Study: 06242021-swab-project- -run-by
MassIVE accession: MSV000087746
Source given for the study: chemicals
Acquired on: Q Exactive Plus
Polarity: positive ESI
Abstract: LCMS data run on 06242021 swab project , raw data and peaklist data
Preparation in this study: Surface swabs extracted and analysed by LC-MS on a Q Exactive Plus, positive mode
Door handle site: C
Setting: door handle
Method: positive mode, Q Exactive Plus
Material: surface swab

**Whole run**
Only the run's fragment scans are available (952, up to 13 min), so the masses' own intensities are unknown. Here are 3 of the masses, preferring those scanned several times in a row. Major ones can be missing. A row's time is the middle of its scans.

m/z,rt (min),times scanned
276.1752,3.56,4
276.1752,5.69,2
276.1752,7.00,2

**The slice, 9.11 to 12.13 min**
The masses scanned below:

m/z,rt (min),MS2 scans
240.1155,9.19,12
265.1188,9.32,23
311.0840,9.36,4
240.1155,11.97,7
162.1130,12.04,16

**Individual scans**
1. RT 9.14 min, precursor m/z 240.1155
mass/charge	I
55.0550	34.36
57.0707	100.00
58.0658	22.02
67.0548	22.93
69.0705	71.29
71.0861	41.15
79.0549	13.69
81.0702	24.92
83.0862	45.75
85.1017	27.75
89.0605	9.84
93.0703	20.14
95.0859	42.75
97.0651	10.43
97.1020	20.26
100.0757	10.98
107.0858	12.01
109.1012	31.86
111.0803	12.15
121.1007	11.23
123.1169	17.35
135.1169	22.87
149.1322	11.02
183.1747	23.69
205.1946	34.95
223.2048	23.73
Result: Best ion formula, uncertain: C13H19ClNO+.
Peaks: m/z 149.1322 C11H17+ | m/z 135.1169 C10H15+ | m/z 123.1169 C9H15+ | m/z 121.1007 C9H13+ | m/z 111.0803 C7H11O+ | m/z 109.1012 C8H13+ | m/z 107.0858 C8H11+ | m/z 100.0757 C5H10NO+ | m/z 97.1020 C7H13+ | m/z 97.0651 C6H9O+ | m/z 95.0859 C7H11+ | m/z 93.0703 C7H9+ | m/z 85.1017 C6H13+ | m/z 83.0862 C6H11+ | m/z 81.0702 C6H9+ | m/z 79.0549 C6H7+ | m/z 71.0861 C5H11+ | m/z 69.0705 C5H9+ | m/z 67.0548 C5H7+ | m/z 58.0658 C3H8N+ | m/z 57.0707 C4H9+ | m/z 55.0550 C4H7+

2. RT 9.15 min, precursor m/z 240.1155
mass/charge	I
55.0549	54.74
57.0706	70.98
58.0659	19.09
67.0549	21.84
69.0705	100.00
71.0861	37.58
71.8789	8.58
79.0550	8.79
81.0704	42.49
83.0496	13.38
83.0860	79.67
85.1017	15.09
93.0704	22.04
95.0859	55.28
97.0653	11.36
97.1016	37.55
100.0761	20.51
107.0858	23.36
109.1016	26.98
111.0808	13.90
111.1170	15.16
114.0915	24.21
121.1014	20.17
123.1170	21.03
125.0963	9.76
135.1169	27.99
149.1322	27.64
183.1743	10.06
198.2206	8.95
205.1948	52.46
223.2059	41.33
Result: Best ion formula, uncertain: C13H19ClNO+.
Peaks: m/z 149.1322 C11H17+ | m/z 135.1169 C10H15+ | m/z 125.0963 C8H13O+ | m/z 123.1170 C9H15+ | m/z 121.1014 C9H13+ | m/z 114.0915 C6H12NO+ | m/z 111.1170 C8H15+ | m/z 111.0808 C7H11O+ | m/z 109.1016 C8H13+ | m/z 107.0858 C8H11+ | m/z 100.0761 C5H10NO+ | m/z 97.1016 C7H13+ | m/z 97.0653 C6H9O+ | m/z 95.0859 C7H11+ | m/z 93.0704 C7H9+ | m/z 85.1017 C6H13+ | m/z 83.0860 C6H11+ | m/z 83.0496 C5H7O+ | m/z 81.0704 C6H9+ | m/z 79.0550 C6H7+ | m/z 71.0861 C5H11+ | m/z 69.0705 C5H9+ | m/z 67.0549 C5H7+ | m/z 58.0659 C3H8N+ | m/z 57.0706 C4H9+ | m/z 55.0549 C4H7+

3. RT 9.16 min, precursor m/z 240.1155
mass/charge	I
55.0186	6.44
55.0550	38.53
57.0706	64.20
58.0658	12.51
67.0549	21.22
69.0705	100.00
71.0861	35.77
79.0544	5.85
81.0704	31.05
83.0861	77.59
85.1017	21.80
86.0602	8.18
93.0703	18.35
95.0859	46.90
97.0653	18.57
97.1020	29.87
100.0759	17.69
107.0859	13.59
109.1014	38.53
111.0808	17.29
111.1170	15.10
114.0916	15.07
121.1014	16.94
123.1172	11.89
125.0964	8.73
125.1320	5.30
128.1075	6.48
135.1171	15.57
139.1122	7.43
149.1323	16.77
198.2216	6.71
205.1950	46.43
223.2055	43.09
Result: Best ion formula, uncertain: C13H19ClNO+.
Peaks: m/z 149.1323 C11H17+ | m/z 139.1122 C9H15O+ | m/z 135.1171 C10H15+ | m/z 128.1075 C7H14NO+ | m/z 125.1320 C9H17+ | m/z 125.0964 C8H13O+ | m/z 123.1172 C9H15+ | m/z 121.1014 C9H13+ | m/z 114.0916 C6H12NO+ | m/z 111.1170 C8H15+ | m/z 111.0808 C7H11O+ | m/z 109.1014 C8H13+ | m/z 107.0859 C8H11+ | m/z 100.0759 C5H10NO+ | m/z 97.1020 C7H13+ | m/z 97.0653 C6H9O+ | m/z 95.0859 C7H11+ | m/z 93.0703 C7H9+ | m/z 86.0602 C4H8NO+ | m/z 85.1017 C6H13+ | m/z 83.0861 C6H11+ | m/z 81.0704 C6H9+ | m/z 79.0544 C6H7+ | m/z 71.0861 C5H11+ | m/z 69.0705 C5H9+ | m/z 67.0549 C5H7+ | m/z 58.0658 C3H8N+ | m/z 57.0706 C4H9+ | m/z 55.0550 C4H7+ | m/z 55.0186 C3H3O+

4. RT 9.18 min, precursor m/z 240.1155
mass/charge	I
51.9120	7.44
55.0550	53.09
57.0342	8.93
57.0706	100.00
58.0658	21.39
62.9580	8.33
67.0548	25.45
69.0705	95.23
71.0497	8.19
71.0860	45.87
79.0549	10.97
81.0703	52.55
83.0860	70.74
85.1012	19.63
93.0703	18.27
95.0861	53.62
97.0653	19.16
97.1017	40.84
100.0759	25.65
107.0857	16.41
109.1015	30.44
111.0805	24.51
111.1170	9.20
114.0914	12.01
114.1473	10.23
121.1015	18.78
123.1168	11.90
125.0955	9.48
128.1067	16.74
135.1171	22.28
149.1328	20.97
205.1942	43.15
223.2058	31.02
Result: Best ion formula, uncertain: C13H19ClNO+.
Peaks: m/z 149.1328 C11H17+ | m/z 135.1171 C10H15+ | m/z 128.1067 C7H14NO+ | m/z 125.0955 C8H13O+ | m/z 123.1168 C9H15+ | m/z 121.1015 C9H13+ | m/z 114.0914 C6H12NO+ | m/z 111.1170 C8H15+ | m/z 111.0805 C7H11O+ | m/z 109.1015 C8H13+ | m/z 107.0857 C8H11+ | m/z 100.0759 C5H10NO+ | m/z 97.1017 C7H13+ | m/z 97.0653 C6H9O+ | m/z 95.0861 C7H11+ | m/z 93.0703 C7H9+ | m/z 85.1012 C6H13+ | m/z 83.0860 C6H11+ | m/z 81.0703 C6H9+ | m/z 79.0549 C6H7+ | m/z 71.0860 C5H11+ | m/z 71.0497 C4H7O+ | m/z 69.0705 C5H9+ | m/z 67.0548 C5H7+ | m/z 58.0658 C3H8N+ | m/z 57.0706 C4H9+ | m/z 57.0342 C3H5O+ | m/z 55.0550 C4H7+

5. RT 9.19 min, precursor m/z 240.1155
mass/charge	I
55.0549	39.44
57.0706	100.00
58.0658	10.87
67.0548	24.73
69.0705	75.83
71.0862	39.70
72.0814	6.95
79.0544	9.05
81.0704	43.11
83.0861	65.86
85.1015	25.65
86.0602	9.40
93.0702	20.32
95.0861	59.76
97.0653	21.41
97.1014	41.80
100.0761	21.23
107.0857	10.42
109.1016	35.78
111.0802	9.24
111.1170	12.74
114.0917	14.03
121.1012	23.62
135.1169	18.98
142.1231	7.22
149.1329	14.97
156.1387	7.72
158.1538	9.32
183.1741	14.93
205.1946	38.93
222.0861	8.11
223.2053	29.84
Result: Best ion formula, uncertain: C13H19ClNO+.
Peaks: m/z 156.1387 C9H18NO+ | m/z 149.1329 C11H17+ | m/z 142.1231 C8H16NO+ | m/z 135.1169 C10H15+ | m/z 121.1012 C9H13+ | m/z 114.0917 C6H12NO+ | m/z 111.1170 C8H15+ | m/z 111.0802 C7H11O+ | m/z 109.1016 C8H13+ | m/z 107.0857 C8H11+ | m/z 100.0761 C5H10NO+ | m/z 97.1014 C7H13+ | m/z 97.0653 C6H9O+ | m/z 95.0861 C7H11+ | m/z 93.0702 C7H9+ | m/z 86.0602 C4H8NO+ | m/z 85.1015 C6H13+ | m/z 83.0861 C6H11+ | m/z 81.0704 C6H9+ | m/z 79.0544 C6H7+ | m/z 72.0814 C4H10N+ | m/z 71.0862 C5H11+ | m/z 69.0705 C5H9+ | m/z 67.0548 C5H7+ | m/z 58.0658 C3H8N+ | m/z 57.0706 C4H9+ | m/z 55.0549 C4H7+

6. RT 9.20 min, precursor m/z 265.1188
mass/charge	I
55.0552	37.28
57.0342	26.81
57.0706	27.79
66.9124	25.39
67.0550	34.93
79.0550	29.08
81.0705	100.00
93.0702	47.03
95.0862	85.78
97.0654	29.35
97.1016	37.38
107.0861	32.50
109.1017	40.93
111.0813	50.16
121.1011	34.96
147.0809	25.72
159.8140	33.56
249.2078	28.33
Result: Best ion formula, uncertain: C13H17N2O4+.
Peaks: m/z 147.0809 C10H11O+ | m/z 121.1011 C9H13+ | m/z 111.0813 C7H11O+ | m/z 109.1017 C8H13+ | m/z 107.0861 C8H11+ | m/z 97.1016 C7H13+ | m/z 97.0654 C6H9O+ | m/z 95.0862 C7H11+ | m/z 93.0702 C7H9+ | m/z 81.0705 C6H9+ | m/z 79.0550 C6H7+ | m/z 67.0550 C5H7+ | m/z 57.0706 C4H9+ | m/z 57.0342 C3H5O+ | m/z 55.0552 C4H7+

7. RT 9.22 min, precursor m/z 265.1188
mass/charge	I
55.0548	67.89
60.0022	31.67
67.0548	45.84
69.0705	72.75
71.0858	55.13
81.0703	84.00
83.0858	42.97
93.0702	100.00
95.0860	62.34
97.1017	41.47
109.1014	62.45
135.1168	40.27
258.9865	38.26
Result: Composition C13H17N2O4+; not identified further. This scan alone may not settle the call.
Peaks: m/z 135.1168 C10H15+ | m/z 109.1014 C8H13+ | m/z 97.1017 C7H13+ | m/z 95.0860 C7H11+ | m/z 93.0702 C7H9+ | m/z 83.0858 C6H11+ | m/z 81.0703 C6H9+ | m/z 71.0858 C5H11+ | m/z 69.0705 C5H9+ | m/z 67.0548 C5H7+ | m/z 55.0548 C4H7+

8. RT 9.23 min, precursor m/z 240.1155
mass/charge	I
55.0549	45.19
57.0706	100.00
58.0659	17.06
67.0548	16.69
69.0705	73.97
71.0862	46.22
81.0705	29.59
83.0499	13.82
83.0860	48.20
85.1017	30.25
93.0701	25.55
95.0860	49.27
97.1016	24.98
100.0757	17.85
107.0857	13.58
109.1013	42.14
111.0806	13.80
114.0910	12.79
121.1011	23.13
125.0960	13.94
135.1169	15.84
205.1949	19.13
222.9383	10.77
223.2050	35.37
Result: Best ion formula, uncertain: C13H19ClNO+.
Peaks: m/z 135.1169 C10H15+ | m/z 125.0960 C8H13O+ | m/z 121.1011 C9H13+ | m/z 114.0910 C6H12NO+ | m/z 111.0806 C7H11O+ | m/z 109.1013 C8H13+ | m/z 107.0857 C8H11+ | m/z 100.0757 C5H10NO+ | m/z 97.1016 C7H13+ | m/z 95.0860 C7H11+ | m/z 93.0701 C7H9+ | m/z 85.1017 C6H13+ | m/z 83.0860 C6H11+ | m/z 83.0499 C5H7O+ | m/z 81.0705 C6H9+ | m/z 71.0862 C5H11+ | m/z 69.0705 C5H9+ | m/z 67.0548 C5H7+ | m/z 58.0659 C3H8N+ | m/z 57.0706 C4H9+ | m/z 55.0549 C4H7+

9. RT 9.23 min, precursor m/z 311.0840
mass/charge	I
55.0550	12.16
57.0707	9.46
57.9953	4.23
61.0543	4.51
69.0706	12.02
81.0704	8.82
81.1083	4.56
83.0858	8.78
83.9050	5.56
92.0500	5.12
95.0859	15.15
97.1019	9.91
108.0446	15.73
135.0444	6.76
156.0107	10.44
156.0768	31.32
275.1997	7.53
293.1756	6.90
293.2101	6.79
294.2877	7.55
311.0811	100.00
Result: [M+H]+ of C12H14N4O4S; a weak lead is Sulfadimethoxine, COc1cc(NS(=O)(=O)c2ccc(N)cc2)nc(OC)n1 or something close to it.
Peaks: m/z 311.0811 C12H15N4O4S+ (precursor) | m/z 156.0768 C6H10N3O2+ | m/z 156.0107 C6H6NO2S+ | m/z 135.0444 C8H7O2+ | m/z 108.0446 C6H6NO+ | m/z 95.0859 C7H11+ | m/z 92.0500 C6H6N+ | m/z 83.0858 C6H11+ | m/z 81.0704 C6H9+ | m/z 69.0706 C5H9+ | m/z 57.0707 C4H9+ | m/z 55.0550 C4H7+
Ranked candidates for C12H14N4O4S [M+H]+: Sulfadimethoxine, COc1cc(NS(=O)(=O)c2ccc(N)cc2)nc(OC)n1 (0.23) | Sulfadoxine, COc1ncnc(NS(=O)(=O)c2ccc(N)cc2)c1OC (0.06) | something else (0.71)

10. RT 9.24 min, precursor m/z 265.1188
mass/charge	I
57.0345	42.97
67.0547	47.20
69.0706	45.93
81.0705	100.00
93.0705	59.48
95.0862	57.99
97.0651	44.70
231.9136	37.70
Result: Best ion formula, uncertain: C13H17N2O4+.
Peaks: m/z 97.0651 C6H9O+ | m/z 95.0862 C7H11+ | m/z 93.0705 C7H9+ | m/z 81.0705 C6H9+ | m/z 69.0706 C5H9+ | m/z 67.0547 C5H7+ | m/z 57.0345 C3H5O+

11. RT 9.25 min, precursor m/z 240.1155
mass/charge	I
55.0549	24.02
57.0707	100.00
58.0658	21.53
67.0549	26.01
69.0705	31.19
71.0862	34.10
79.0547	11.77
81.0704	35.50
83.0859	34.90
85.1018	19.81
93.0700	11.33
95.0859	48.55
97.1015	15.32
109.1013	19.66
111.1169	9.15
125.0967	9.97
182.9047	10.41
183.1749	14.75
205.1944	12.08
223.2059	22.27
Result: C13H19ClNO+; most likely C13H18ClNO as [M+H]+. No structure assigned. This scan alone may not settle the call.
Peaks: m/z 125.0967 C8H13O+ | m/z 111.1169 C8H15+ | m/z 109.1013 C8H13+ | m/z 97.1015 C7H13+ | m/z 95.0859 C7H11+ | m/z 93.0700 C7H9+ | m/z 85.1018 C6H13+ | m/z 83.0859 C6H11+ | m/z 81.0704 C6H9+ | m/z 79.0547 C6H7+ | m/z 71.0862 C5H11+ | m/z 69.0705 C5H9+ | m/z 67.0549 C5H7+ | m/z 58.0658 C3H8N+ | m/z 57.0707 C4H9+ | m/z 55.0549 C4H7+

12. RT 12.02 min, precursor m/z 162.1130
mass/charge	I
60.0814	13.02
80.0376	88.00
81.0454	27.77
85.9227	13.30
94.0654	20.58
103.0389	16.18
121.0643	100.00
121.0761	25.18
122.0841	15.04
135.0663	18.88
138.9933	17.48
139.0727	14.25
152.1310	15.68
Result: Composition C7H16NO3+; not identified further. This scan alone may not settle the call.

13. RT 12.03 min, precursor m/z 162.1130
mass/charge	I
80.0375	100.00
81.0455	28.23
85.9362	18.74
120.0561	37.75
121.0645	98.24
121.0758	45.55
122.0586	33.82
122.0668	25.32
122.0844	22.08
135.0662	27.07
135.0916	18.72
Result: Composition C7H16NO3+; not identified further. This scan alone may not settle the call.

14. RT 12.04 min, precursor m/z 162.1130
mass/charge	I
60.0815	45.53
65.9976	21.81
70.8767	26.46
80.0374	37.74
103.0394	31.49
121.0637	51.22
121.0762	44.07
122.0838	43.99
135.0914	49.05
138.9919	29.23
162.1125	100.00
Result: Composition C7H16NO3+; not identified further. This scan alone may not settle the call.

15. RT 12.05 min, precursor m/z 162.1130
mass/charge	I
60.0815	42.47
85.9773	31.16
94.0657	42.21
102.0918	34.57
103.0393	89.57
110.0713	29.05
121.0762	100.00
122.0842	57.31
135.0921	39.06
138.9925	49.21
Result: Composition C7H16NO3+; not identified further.

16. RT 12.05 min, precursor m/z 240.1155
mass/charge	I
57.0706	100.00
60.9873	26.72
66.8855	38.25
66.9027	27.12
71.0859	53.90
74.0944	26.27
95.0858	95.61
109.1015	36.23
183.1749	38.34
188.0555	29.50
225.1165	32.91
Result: Best ion formula, uncertain: C13H19ClNO+. This scan alone may not settle the call.
Peaks: m/z 109.1015 C8H13+ | m/z 95.0858 C7H11+ | m/z 71.0859 C5H11+ | m/z 57.0706 C4H9+

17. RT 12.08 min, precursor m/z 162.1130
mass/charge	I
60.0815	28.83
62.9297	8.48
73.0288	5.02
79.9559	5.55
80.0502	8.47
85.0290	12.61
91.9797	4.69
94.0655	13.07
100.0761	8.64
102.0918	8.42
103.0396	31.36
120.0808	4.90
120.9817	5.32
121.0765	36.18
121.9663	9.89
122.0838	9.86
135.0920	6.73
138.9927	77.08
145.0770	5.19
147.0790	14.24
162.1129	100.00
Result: Composition C7H16NO3+; not identified further.

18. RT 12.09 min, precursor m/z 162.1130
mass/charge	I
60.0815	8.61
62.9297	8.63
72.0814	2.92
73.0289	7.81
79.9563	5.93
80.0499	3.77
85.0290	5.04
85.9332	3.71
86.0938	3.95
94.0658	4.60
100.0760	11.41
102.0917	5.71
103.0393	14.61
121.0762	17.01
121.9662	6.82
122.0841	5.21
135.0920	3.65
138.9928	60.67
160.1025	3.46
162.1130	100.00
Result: Composition C7H16NO3+; not identified further.

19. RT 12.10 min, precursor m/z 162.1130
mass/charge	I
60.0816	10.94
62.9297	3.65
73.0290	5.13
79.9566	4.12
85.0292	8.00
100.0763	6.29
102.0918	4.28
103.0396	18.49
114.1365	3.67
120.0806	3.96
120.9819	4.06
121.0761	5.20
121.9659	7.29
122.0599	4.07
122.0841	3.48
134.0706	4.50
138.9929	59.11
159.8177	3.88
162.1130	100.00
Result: Composition C7H16NO3+; not identified further.

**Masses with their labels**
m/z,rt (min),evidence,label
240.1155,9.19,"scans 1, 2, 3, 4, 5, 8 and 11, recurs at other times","probably C13H18ClNO [M+H]+ (perhaps background, or a peak's tail)"
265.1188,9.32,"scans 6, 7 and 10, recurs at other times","tentatively C13H17N2O4+ (perhaps background, or a peak's tail)"
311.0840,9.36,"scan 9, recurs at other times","tentatively Sulfadimethoxine or an isomer, C12H14N4O4S [M+H]+, often an added standard (perhaps background, or a peak's tail)"
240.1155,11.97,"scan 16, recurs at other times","tentatively C13H19ClNO+ (perhaps background, or a peak's tail)"
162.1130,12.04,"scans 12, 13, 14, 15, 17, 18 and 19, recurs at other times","probably C7H16NO3+ (perhaps background, or a peak's tail)"